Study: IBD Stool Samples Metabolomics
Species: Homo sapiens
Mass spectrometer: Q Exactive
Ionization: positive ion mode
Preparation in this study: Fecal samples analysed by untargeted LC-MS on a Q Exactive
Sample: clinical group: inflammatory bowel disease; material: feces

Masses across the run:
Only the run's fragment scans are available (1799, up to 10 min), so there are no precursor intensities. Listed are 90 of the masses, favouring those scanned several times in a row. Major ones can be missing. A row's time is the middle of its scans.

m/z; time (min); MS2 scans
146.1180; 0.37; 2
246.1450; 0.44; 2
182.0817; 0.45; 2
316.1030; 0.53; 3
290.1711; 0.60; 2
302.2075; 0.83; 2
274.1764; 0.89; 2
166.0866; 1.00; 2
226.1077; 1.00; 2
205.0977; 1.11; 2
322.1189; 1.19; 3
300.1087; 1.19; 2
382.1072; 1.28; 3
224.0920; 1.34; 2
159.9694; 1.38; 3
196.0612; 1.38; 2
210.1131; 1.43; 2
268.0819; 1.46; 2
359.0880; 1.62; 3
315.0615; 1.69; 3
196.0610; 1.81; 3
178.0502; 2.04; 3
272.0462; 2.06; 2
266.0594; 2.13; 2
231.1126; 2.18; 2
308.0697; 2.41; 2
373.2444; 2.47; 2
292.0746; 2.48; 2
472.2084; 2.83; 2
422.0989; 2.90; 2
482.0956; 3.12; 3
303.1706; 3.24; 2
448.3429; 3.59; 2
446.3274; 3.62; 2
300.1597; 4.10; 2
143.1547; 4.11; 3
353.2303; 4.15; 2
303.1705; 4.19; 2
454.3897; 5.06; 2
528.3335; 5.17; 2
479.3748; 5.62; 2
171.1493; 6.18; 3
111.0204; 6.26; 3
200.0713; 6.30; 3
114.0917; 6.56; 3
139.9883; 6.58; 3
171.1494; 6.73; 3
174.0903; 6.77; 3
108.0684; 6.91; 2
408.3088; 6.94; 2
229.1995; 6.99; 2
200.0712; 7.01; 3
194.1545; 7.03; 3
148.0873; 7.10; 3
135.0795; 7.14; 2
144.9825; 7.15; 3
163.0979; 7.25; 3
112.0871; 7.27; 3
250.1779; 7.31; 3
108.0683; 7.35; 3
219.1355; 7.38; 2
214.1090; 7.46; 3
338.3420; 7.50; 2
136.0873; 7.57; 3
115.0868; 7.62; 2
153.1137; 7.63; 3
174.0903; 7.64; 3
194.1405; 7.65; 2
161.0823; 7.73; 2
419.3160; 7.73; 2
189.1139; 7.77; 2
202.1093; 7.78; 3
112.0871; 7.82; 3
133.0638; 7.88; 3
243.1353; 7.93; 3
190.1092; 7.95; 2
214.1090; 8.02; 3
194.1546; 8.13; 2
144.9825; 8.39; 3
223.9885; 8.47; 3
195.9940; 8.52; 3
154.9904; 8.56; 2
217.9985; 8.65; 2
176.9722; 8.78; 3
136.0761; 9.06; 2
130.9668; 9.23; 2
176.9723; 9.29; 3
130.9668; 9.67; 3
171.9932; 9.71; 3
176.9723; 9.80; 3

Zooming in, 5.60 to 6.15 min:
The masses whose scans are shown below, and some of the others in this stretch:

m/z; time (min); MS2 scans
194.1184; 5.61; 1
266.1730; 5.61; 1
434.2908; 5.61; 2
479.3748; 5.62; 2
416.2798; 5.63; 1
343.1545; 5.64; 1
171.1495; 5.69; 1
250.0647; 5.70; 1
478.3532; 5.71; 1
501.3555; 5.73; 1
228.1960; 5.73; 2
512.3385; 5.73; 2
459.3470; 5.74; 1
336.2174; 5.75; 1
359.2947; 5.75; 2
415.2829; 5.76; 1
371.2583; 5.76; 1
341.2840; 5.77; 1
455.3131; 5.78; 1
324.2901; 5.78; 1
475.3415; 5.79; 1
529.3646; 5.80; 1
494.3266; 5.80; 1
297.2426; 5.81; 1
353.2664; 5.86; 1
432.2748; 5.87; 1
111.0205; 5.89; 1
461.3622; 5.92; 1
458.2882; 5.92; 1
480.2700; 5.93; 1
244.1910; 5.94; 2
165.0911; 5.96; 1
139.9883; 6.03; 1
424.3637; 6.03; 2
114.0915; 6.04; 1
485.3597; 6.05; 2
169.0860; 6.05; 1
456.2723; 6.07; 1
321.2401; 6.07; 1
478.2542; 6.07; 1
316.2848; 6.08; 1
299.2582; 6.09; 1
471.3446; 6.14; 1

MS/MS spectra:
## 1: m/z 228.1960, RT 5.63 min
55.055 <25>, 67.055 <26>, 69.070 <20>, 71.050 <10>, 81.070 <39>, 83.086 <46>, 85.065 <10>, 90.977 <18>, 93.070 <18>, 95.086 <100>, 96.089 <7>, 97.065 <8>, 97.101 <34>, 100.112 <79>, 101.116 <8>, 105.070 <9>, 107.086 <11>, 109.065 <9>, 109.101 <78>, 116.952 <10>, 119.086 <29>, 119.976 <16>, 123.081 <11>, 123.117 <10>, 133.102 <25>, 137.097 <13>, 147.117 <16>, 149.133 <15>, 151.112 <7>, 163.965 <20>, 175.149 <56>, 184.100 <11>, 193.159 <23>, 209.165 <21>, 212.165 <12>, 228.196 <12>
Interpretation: Ion formula C13H26NO2+; adduct and structure open.
Fragment ions:
55.055: C4H7+
67.055: C5H7+
69.070: C5H9+
71.050: C4H7O+
81.070: C6H9+
83.086: C6H11+
85.065: C5H9O+
93.070: C7H9+
95.086: C7H11+
97.065: C6H9O+
97.101: C7H13+
100.112: C6H14N+
105.070: C8H9+
107.086: C8H11+
109.065: C7H9O+
109.101: C8H13+
119.086: C9H11+
123.081: C8H11O+
123.117: C9H15+
133.102: C10H13+
147.117: C11H15+
149.133: C11H17+
151.112: C10H15O+
175.149: C13H19+ (2 H2O + NH3 lost)
193.159: C13H21O+ (H2O + NH3 lost)
212.165: C12H22NO2+ (CH4 lost)
228.196: precursor

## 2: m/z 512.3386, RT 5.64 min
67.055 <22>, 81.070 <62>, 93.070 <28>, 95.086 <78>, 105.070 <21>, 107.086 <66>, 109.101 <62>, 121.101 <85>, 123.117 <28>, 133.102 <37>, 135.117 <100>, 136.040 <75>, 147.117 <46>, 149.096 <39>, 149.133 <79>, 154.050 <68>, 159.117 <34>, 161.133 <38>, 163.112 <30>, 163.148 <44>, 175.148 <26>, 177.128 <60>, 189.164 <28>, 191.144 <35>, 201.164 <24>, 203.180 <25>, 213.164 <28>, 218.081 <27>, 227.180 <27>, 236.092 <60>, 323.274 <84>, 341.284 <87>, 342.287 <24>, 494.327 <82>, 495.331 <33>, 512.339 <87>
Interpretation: Ion C31H46NO5+, likely [M+H]+ of C31H45NO5; structure open. Likely class: Steroids and steroid derivatives.
Fragment ions:
67.055: C5H7+
81.070: C6H9+
93.070: C7H9+
95.086: C7H11+
105.070: C8H9+
107.086: C8H11+
109.101: C8H13+
121.101: C9H13+
123.117: C9H15+
133.102: C10H13+
135.117: C10H15+
136.040: C7H6NO2+
147.117: C11H15+
149.096: C10H13O+
149.133: C11H17+
154.050: C7H8NO3+
159.117: C12H15+
161.133: C12H17+
163.112: C11H15O+
163.148: C12H19+
175.148: C13H19+
177.128: C12H17O+
189.164: C14H21+
191.144: C13H19O+
201.164: C15H21+
203.180: C15H23+
213.164: C16H21+
218.081: C12H12NO3+
227.180: C17H23+
236.092: C12H14NO4+
323.274: C24H35+
341.284: C24H37O+
494.327: C31H44NO4+ (H2O lost)
512.339: precursor
Candidates for C31H45NO5 [M+H]+, with the chance of each:
CC(CCC(=O)Nc1ccc(O)c(C(=O)O)c1)C1CCC2C3CCC4CC(O)CCC4(C)C3CCC12C (in silico), p=0.20
CC(CCC(=O)Nc1ccc(O)c(C(=O)O)c1)C1CCC2C3C(O)CC4CCCCC4(C)C3CCC12C, p=0.05
other, p=0.75

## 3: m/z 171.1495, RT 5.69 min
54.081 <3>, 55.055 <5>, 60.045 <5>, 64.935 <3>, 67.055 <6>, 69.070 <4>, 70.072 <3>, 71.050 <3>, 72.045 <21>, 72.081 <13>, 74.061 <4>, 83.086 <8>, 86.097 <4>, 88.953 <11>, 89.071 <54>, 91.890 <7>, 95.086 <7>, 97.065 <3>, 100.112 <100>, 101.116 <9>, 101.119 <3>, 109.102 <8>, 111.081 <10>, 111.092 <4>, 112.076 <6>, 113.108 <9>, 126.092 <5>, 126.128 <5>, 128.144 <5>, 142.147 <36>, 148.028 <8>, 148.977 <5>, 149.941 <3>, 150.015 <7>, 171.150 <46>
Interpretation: Ion C9H19N2O+, likely [M+H]+ of C9H18N2O; structure open.
Fragment ions:
55.055: C4H7+
60.045: C2H6NO+
67.055: C5H7+
72.045: C3H6NO+ (C6H13N lost)
72.081: C4H10N+ (C5H9NO lost)
83.086: C6H11+ (C3H8N2O lost)
89.071: C3H9N2O+ (C6H10 lost)
95.086: C7H11+ (C2H8N2O lost)
100.112: C6H14N+ (C3H5NO lost)
109.102: C8H13+ (CH6N2O lost)
111.081: C7H11O+ (C2H8N2 lost)
111.092: C6H11N2+ (C3H8O lost)
112.076: C6H10NO+ (C3H9N lost)
113.108: C6H13N2+ (C3H6O lost)
126.092: C7H12NO+ (C2H7N lost)
126.128: C8H16N+ (CH3NO lost)
128.144: C8H18N+ (HNCO lost)
171.150: precursor
Candidates for C9H18N2O [M+H]+, with the chance of each:
3-amino-N-cyclohexylpropanamide, NCCC(=O)NC1CCCCC1, p=0.04
1-Cyclohexyl-3-ethylurea, CCNC(=O)NC1CCCCC1, p=0.04
2-amino-N-cyclohexylpropanamide, CC(N)C(=O)NC1CCCCC1, p=0.03
other, p=0.89

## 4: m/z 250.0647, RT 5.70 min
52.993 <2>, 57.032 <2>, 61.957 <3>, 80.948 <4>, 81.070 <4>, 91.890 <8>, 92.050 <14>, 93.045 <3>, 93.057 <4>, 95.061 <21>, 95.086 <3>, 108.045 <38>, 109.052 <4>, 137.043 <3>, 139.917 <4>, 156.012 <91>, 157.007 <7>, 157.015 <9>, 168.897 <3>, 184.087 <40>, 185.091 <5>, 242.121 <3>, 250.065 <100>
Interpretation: Sulfapyridine, C11H11N3O2S, [M+H]+, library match (level 2). SMILES c1(NS(=O)(=O)c2ccc(N)cc2)ccccn1. (Benzenoids > Benzene and substituted derivatives).
Fragment ions:
92.050: C6H6N+
95.061: C5H7N2+
108.045: C6H6NO+
156.012: C6H6NO2S+ (C5H6N2 lost)
157.007: C5H5N2O2S+ (C6H7N lost)
184.087: C11H10N3+ (H2O2S lost)
250.065: precursor

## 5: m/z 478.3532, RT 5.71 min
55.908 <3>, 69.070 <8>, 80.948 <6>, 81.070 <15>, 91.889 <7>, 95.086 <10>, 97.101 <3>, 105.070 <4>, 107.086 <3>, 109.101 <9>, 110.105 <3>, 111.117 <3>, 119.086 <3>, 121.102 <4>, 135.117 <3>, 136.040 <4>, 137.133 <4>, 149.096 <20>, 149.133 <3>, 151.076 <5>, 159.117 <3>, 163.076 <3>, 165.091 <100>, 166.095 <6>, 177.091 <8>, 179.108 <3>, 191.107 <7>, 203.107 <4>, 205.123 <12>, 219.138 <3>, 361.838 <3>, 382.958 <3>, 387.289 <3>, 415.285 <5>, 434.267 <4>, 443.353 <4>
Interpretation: Ion C28H48NO5+, likely [M+NH4]+ of C28H44O5; structure open.
Fragment ions:
69.070: C5H9+
81.070: C6H9+
95.086: C7H11+
109.101: C8H13+
121.102: C9H13+
137.133: C10H17+
149.096: C10H13O+
151.076: C9H11O2+
165.091: C10H13O2+
177.091: C11H13O2+
191.107: C12H15O2+
205.123: C13H17O2+
415.285: C26H39O4+

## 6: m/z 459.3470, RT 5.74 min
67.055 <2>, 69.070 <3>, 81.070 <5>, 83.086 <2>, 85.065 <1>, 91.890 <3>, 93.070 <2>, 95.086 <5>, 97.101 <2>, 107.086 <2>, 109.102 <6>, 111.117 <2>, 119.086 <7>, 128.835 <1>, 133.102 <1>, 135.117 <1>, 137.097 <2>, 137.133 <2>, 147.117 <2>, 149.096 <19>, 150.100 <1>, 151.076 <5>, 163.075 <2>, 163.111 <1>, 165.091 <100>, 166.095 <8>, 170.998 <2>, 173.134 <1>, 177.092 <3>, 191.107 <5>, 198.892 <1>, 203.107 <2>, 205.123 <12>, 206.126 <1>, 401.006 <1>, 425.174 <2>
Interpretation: Ion formula C29H47O4+; adduct and structure open. Likely class: Prenol lipids.
Fragment ions:
81.070: C6H9+
95.086: C7H11+
109.102: C8H13+
119.086: C9H11+
149.096: C10H13O+
151.076: C9H11O2+
165.091: C10H13O2+
191.107: C12H15O2+
205.123: C13H17O2+

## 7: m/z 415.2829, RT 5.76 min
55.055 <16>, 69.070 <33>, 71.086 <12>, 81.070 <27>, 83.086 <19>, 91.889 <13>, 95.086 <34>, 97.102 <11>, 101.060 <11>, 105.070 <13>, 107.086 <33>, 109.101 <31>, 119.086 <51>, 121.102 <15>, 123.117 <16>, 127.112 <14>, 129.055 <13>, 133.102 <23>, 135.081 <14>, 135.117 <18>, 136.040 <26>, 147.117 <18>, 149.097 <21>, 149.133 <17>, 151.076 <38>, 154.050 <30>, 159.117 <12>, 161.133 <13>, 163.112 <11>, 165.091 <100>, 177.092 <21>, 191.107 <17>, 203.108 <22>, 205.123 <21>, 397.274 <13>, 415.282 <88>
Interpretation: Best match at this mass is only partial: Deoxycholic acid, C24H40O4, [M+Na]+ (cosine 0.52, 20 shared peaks). Ranked ion formulas (unconfirmed): C24H40NaO4+ 0.38. Low-mass fragments fit 163.112 C11H15O+, 161.133 C12H17+, 159.117 C12H15+, 154.050 C7H8NO3+, 149.133 C11H17+, 149.097 C10H13O+, 147.117 C11H15+, 135.117 C10H15+, 135.081 C9H11O+, 133.102 C10H13+, 129.055 C6H9O3+, 127.112 C8H15O+, 123.117 C9H15+, 121.102 C9H13+, 119.086 C9H11+, 109.101 C8H13+, 107.086 C8H11+, 105.070 C8H9+, 101.060 C5H9O2+, 97.102 C7H13+, 95.086 C7H11+, 83.086 C6H11+, 81.070 C6H9+, 71.086 C5H11+, 69.070 C5H9+.

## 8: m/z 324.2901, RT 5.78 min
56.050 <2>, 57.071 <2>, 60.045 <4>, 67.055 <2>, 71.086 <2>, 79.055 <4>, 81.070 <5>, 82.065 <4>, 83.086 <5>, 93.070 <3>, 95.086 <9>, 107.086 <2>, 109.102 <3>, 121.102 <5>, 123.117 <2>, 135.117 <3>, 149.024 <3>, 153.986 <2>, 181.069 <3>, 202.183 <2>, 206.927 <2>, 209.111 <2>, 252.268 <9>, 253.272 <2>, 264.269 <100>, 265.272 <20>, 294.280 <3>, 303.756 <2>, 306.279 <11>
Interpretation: Ion formula C20H38NO2+; adduct and structure open.
Fragment ions:
60.045: C2H6NO+
79.055: C6H7+
81.070: C6H9+
83.086: C6H11+
95.086: C7H11+
121.102: C9H13+
264.269: C18H34N+ (C2H4O2 lost)
306.279: C20H36NO+ (H2O lost)

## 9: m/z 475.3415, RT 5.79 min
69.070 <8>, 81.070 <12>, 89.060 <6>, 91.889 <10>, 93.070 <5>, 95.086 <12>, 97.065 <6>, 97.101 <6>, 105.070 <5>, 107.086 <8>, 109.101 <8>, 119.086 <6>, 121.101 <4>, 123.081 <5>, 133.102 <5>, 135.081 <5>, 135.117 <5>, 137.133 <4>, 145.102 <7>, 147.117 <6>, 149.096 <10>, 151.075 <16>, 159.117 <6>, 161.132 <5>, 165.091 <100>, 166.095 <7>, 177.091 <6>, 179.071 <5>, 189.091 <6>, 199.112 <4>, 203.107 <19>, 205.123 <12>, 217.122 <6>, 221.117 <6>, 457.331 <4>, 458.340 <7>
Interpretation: Ion formula C29H47O5+; adduct and structure open.
Fragment ions:
69.070: C5H9+
81.070: C6H9+
93.070: C7H9+
95.086: C7H11+
97.065: C6H9O+
97.101: C7H13+
105.070: C8H9+
107.086: C8H11+
109.101: C8H13+
119.086: C9H11+
121.101: C9H13+
123.081: C8H11O+
133.102: C10H13+
135.081: C9H11O+
135.117: C10H15+
137.133: C10H17+
145.102: C11H13+
147.117: C11H15+
149.096: C10H13O+
151.075: C9H11O2+
159.117: C12H15+
161.132: C12H17+
165.091: C10H13O2+
177.091: C11H13O2+
179.071: C10H11O3+
189.091: C12H13O2+
199.112: C14H15O+
203.107: C13H15O2+
205.123: C13H17O2+
217.122: C14H17O2+
221.117: C13H17O3+

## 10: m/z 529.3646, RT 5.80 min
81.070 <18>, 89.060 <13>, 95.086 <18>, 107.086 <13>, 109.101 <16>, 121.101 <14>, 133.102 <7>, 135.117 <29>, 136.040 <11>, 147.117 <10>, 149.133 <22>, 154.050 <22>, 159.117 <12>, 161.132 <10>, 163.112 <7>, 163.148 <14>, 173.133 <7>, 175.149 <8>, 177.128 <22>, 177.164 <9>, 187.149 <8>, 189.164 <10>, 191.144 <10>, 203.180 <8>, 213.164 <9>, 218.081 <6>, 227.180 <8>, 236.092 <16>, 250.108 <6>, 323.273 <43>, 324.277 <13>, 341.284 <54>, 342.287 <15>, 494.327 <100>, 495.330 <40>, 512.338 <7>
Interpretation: Comes out with scan 2, and the two masses fit one molecule, C31H45NO5, as [M+H]+ there and [M+NH4]+ here. So this ion is probably C31H49N2O5+.
Fragment ions:
81.070: C6H9+
95.086: C7H11+
107.086: C8H11+
109.101: C8H13+
121.101: C9H13+
133.102: C10H13+
135.117: C10H15+
136.040: C7H6NO2+
147.117: C11H15+
149.133: C11H17+
154.050: C7H8NO3+
159.117: C12H15+
161.132: C12H17+
163.112: C11H15O+
163.148: C12H19+
173.133: C13H17+
175.149: C13H19+
177.128: C12H17O+
177.164: C13H21+
187.149: C14H19+
189.164: C14H21+
191.144: C13H19O+
203.180: C15H23+
213.164: C16H21+
218.081: C12H12NO3+
227.180: C17H23+
236.092: C12H14NO4+
250.108: C13H16NO4+
323.273: C24H35+
341.284: C24H37O+
494.327: C31H44NO4+ (H2O + NH3 lost)
512.338: C31H46NO5+ (NH3 lost)
Candidates for C31H45NO5 [M+NH4]+, with the chance of each:
CC(CCC(=O)Nc1ccc(O)c(C(=O)O)c1)C1CCC2C3CCC4CC(O)CCC4(C)C3CCC12C (in silico), p=0.15
CC(CCC(=O)Nc1ccc(O)c(C(=O)O)c1)C1CCC2C3C(O)CC4CCCCC4(C)C3CCC12C, p=0.06
other, p=0.79

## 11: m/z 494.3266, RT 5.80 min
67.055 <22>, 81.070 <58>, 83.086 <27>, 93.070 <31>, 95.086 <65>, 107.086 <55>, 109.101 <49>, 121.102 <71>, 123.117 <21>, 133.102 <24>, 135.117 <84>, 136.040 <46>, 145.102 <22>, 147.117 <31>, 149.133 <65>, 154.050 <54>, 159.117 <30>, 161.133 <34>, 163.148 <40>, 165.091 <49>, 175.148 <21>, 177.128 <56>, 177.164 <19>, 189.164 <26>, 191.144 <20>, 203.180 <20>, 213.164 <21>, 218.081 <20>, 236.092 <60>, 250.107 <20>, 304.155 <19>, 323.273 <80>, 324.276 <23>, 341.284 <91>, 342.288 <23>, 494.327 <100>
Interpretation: Elutes with scan 2, and together they fit one molecule, C31H45NO5, as [M+H]+ there and [M+H-H2O]+ here. That would make the ion C31H44NO4+.
Fragment ions:
81.070: C6H9+
83.086: C6H11+
93.070: C7H9+
95.086: C7H11+
107.086: C8H11+
109.101: C8H13+
121.102: C9H13+
123.117: C9H15+
133.102: C10H13+
135.117: C10H15+
136.040: C7H6NO2+
145.102: C11H13+
147.117: C11H15+
149.133: C11H17+
154.050: C7H8NO3+
159.117: C12H15+
161.133: C12H17+
163.148: C12H19+
175.148: C13H19+
177.128: C12H17O+
177.164: C13H21+
189.164: C14H21+
191.144: C13H19O+
203.180: C15H23+
323.273: C24H35+
341.284: C24H37O+
494.327: precursor

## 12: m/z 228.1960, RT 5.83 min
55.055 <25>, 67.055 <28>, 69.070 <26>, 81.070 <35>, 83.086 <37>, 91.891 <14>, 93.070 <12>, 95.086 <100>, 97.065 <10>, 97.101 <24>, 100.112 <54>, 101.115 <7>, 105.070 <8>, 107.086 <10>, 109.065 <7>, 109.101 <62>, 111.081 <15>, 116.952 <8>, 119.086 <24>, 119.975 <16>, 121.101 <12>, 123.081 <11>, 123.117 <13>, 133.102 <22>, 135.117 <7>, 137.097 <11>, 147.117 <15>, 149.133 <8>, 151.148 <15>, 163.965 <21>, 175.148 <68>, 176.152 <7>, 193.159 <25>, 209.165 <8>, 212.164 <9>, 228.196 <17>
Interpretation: Ion formula C13H26NO2+; adduct and structure open.
Fragment ions:
55.055: C4H7+
67.055: C5H7+
69.070: C5H9+
81.070: C6H9+
83.086: C6H11+
93.070: C7H9+
95.086: C7H11+
97.065: C6H9O+
97.101: C7H13+
100.112: C6H14N+
105.070: C8H9+
107.086: C8H11+
109.065: C7H9O+
109.101: C8H13+
111.081: C7H11O+
119.086: C9H11+
121.101: C9H13+
123.081: C8H11O+
123.117: C9H15+
133.102: C10H13+
135.117: C10H15+
147.117: C11H15+
149.133: C11H17+
151.148: C11H19+ (C2H7NO2 lost)
175.148: C13H19+ (2 H2O + NH3 lost)
193.159: C13H21O+ (H2O + NH3 lost)
212.164: C12H22NO2+ (CH4 lost)
228.196: precursor

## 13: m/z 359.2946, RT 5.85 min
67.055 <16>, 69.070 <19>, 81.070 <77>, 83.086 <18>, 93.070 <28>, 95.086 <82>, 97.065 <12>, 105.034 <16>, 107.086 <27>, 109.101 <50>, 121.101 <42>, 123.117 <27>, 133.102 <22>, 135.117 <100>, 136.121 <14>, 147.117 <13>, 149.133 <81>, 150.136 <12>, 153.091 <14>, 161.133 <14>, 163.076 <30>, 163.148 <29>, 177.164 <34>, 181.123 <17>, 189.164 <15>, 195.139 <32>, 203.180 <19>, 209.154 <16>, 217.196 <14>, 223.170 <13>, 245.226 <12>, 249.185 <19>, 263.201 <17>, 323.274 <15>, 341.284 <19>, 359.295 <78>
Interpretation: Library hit: Lithocholic acid; C24H40O3; [M+H-H2O]+; CC(CCC(=O)O)C1CCC2C3CCC4CC(O)CCC4(C)C3CCC12C.
Fragment ions:
67.055: C5H7+
69.070: C5H9+
81.070: C6H9+
83.086: C6H11+
93.070: C7H9+
95.086: C7H11+
107.086: C8H11+
109.101: C8H13+
121.101: C9H13+
123.117: C9H15+
133.102: C10H13+
135.117: C10H15+
147.117: C11H15+
149.133: C11H17+
153.091: C9H13O2+
161.133: C12H17+
163.148: C12H19+
177.164: C13H21+
181.123: C11H17O2+
189.164: C14H21+
195.139: C12H19O2+
203.180: C15H23+
209.154: C13H21O2+
217.196: C16H25+
223.170: C14H23O2+
249.185: C16H25O2+
263.201: C17H27O2+ (C7H12 lost)
323.274: C24H35+ (2 H2O lost)
341.284: C24H37O+ (H2O lost)
359.295: precursor

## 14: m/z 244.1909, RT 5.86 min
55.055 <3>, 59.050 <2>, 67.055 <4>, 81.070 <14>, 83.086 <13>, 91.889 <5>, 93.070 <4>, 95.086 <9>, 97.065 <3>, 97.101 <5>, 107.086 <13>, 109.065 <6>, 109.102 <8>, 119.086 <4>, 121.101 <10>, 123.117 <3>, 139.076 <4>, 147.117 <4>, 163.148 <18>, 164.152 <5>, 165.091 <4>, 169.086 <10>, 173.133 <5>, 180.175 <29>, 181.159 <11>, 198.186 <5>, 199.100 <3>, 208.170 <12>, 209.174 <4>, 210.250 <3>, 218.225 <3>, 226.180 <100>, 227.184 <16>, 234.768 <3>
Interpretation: Ion C13H26NO3+, likely [M+H]+ of C13H25NO3; structure open.
Fragment ions:
67.055: C5H7+
81.070: C6H9+
83.086: C6H11+
95.086: C7H11+
97.101: C7H13+
107.086: C8H11+
109.065: C7H9O+
109.102: C8H13+
121.101: C9H13+
163.148: C12H19+
173.133: C13H17+
180.175: C12H22N+ (CH2O2 + H2O lost)
181.159: C12H21O+ (CH5NO2 lost)
198.186: C12H24NO+ (CH2O2 lost)
208.170: C13H22NO+ (2 H2O lost)
226.180: C13H24NO2+ (H2O lost)
Candidates for C13H25NO3 [M+H]+, with the chance of each:
13-amino-13-oxotridecanoic acid, NC(=O)CCCCCCCCCCCC(=O)O (in silico), p=0.21
other, p=0.79

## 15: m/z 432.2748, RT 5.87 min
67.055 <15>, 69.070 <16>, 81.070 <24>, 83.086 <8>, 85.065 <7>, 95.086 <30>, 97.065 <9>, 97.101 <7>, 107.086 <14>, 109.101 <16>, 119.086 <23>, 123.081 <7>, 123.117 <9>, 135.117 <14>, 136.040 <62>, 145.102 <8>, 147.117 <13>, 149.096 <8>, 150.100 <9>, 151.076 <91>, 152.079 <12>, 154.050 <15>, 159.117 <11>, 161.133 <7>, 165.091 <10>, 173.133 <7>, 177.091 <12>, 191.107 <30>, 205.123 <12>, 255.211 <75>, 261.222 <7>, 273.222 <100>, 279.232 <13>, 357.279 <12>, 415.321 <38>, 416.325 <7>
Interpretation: Ion C25H38NO5+, likely [M+H]+ of C25H37NO5; structure open.
Fragment ions:
67.055: C5H7+
69.070: C5H9+
81.070: C6H9+
83.086: C6H11+
85.065: C5H9O+
95.086: C7H11+
97.065: C6H9O+
97.101: C7H13+
107.086: C8H11+
109.101: C8H13+
119.086: C9H11+
123.081: C8H11O+
123.117: C9H15+
135.117: C10H15+
136.040: C7H6NO2+
145.102: C11H13+
147.117: C11H15+
149.096: C10H13O+
151.076: C9H11O2+
154.050: C7H8NO3+
159.117: C12H15+
161.133: C12H17+
165.091: C10H13O2+
173.133: C13H17+
177.091: C11H13O2+
191.107: C12H15O2+
205.123: C13H17O2+
255.211: C19H27+
261.222: C18H29O+
273.222: C19H29O+
279.232: C18H31O2+
357.279: C24H37O2+ (CHNO3 lost)

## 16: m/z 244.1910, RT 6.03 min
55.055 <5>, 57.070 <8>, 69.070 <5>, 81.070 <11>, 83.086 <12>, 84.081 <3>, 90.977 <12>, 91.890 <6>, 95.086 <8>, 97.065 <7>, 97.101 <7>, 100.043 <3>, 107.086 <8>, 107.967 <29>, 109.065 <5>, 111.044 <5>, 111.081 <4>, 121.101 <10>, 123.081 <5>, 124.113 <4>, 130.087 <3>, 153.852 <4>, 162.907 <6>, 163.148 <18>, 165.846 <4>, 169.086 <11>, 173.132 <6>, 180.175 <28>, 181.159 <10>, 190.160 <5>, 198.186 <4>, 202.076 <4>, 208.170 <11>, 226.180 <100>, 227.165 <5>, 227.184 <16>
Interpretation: Ion C13H26NO3+, likely [M+H]+ of C13H25NO3; structure open.
Fragment ions:
55.055: C4H7+
57.070: C4H9+
69.070: C5H9+
81.070: C6H9+
83.086: C6H11+
95.086: C7H11+
97.065: C6H9O+
97.101: C7H13+
107.086: C8H11+
109.065: C7H9O+
111.044: C6H7O2+
111.081: C7H11O+
121.101: C9H13+
123.081: C8H11O+
163.148: C12H19+
173.132: C13H17+
180.175: C12H22N+ (CH2O2 + H2O lost)
181.159: C12H21O+ (CH5NO2 lost)
190.160: C13H20N+ (3 H2O lost)
198.186: C12H24NO+ (CH2O2 lost)
208.170: C13H22NO+ (2 H2O lost)
226.180: C13H24NO2+ (H2O lost)
227.165: C13H23O3+ (NH3 lost)
Candidates for C13H25NO3 [M+H]+, with the chance of each:
13-amino-13-oxotridecanoic acid, NC(=O)CCCCCCCCCCCC(=O)O (in silico), p=0.13
N-Undecanoylglycine, CCCCCCCCCCC(=O)NCC(=O)O, p=0.05
other, p=0.82

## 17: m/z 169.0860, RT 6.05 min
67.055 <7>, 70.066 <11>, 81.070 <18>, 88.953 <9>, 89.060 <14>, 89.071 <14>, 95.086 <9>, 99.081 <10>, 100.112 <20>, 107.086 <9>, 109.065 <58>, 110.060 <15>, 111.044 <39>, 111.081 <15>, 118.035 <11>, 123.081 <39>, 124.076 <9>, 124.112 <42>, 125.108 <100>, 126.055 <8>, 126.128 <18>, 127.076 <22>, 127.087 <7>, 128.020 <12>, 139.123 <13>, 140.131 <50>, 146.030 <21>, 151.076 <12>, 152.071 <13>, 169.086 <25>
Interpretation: Losses from the precursor: H2O to 151.076, C2H2O to 127.076, CH2O2 to 123.081, C2H4O2 to 109.065. Low-mass fragments fit 127.076 C7H11O2+, 126.055 C6H8NO2+, 124.076 C7H10NO+, 123.081 C8H11O+, 111.081 C7H11O+, 111.044 C6H7O2+, 110.060 C6H8NO+, 109.065 C7H9O+, 107.086 C8H11+, 99.081 C6H11O+, 95.086 C7H11+, 89.071 C3H9N2O+, 89.060 C4H9O2+, 81.070 C6H9+, 67.055 C5H7+.

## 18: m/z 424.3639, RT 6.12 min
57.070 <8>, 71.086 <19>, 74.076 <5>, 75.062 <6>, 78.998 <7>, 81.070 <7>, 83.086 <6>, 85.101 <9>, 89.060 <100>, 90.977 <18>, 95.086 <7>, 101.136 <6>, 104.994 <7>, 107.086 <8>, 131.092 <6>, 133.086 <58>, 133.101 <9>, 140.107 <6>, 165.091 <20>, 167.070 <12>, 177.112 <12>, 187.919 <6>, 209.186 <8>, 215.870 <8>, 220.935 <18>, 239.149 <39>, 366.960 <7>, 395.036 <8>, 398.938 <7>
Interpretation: [M+NH4]+ of C22H46O6; probably Laureth-5, CCCCCCCCCCCCOCCOCCOCCOCCOCCO or a near isomer. Likely class: Organooxygen compounds.
Fragment ions:
57.070: C4H9+
71.086: C5H11+
81.070: C6H9+
83.086: C6H11+
85.101: C6H13+
95.086: C7H11+
107.086: C8H11+
133.101: C10H13+
165.091: C10H13O2+
239.149: C10H23O6+
Candidates for C22H46O6 [M+NH4]+, with the chance of each:
Laureth-5, CCCCCCCCCCCCOCCOCCOCCOCCOCCO, p=0.34
CCCCCCCCCCC(C)OCCOCCOCCOCCOCCO, p=0.17
other, p=0.49

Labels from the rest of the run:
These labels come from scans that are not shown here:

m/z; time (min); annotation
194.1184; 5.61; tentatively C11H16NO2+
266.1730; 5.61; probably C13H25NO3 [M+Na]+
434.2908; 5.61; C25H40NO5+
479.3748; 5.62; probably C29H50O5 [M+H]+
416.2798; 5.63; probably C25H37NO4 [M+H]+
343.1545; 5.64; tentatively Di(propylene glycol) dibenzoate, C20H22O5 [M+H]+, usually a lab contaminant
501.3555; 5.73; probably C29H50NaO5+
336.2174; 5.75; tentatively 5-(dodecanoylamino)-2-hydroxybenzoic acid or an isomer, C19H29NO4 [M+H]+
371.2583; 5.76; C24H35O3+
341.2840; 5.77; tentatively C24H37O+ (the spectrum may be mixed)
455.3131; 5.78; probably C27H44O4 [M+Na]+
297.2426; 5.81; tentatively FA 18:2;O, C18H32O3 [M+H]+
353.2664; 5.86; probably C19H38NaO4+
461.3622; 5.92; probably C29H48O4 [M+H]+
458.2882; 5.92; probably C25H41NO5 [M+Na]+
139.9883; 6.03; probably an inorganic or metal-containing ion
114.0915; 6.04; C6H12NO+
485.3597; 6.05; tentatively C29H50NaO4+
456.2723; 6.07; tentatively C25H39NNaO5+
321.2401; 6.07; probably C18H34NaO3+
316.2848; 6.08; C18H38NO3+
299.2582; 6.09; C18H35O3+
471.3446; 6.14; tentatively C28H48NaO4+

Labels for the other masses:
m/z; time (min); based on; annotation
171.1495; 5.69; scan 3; probably C9H18N2O [M+H]+
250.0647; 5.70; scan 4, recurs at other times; putatively Sulfapyridine, C11H11N3O2S [M+H]+, often an added standard (perhaps background, or a peak's tail)
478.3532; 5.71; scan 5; probably C28H44O5 [M+NH4]+
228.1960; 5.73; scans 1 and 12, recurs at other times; C13H26NO2+ (perhaps background, or a peak's tail)
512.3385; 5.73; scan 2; probably C31H45NO5 [M+H]+
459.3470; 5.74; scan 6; C29H47O4+
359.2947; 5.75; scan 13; putatively Lithocholic acid, C24H40O3 [M+H-H2O]+
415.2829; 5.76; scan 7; unassigned
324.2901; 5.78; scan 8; C20H38NO2+
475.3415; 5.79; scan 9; C29H47O5+
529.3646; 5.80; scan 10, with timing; probably [M+NH4]+ of the molecule that gives 512.3385 (C31H45NO5)
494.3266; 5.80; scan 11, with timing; probably [M+H-H2O]+ of the molecule that gives 512.3385 (C31H45NO5)
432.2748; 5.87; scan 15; probably C25H37NO5 [M+H]+
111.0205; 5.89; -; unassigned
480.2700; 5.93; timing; probably [M+2Na-H]+ of the molecule that gives 458.2882 (C25H41NO5)
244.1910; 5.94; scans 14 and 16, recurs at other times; probably C13H25NO3 [M+H]+ (perhaps background, or a peak's tail)
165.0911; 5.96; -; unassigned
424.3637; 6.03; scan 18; likely Laureth-5 or an isomer, C22H46O6 [M+NH4]+, usually a lab contaminant
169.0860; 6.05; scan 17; unassigned
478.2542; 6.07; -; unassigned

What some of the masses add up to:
- At 5.73 min, 3 masses probably come from one molecule, C31H45NO5: 512.3385 [M+H]+, 529.3646 [M+NH4]+ and 494.3266 [M+H-H2O]+.
- At 5.92 min, 2 masses probably come from one molecule, C25H41NO5: 458.2882 [M+Na]+ and 480.2700 [M+2Na-H]+.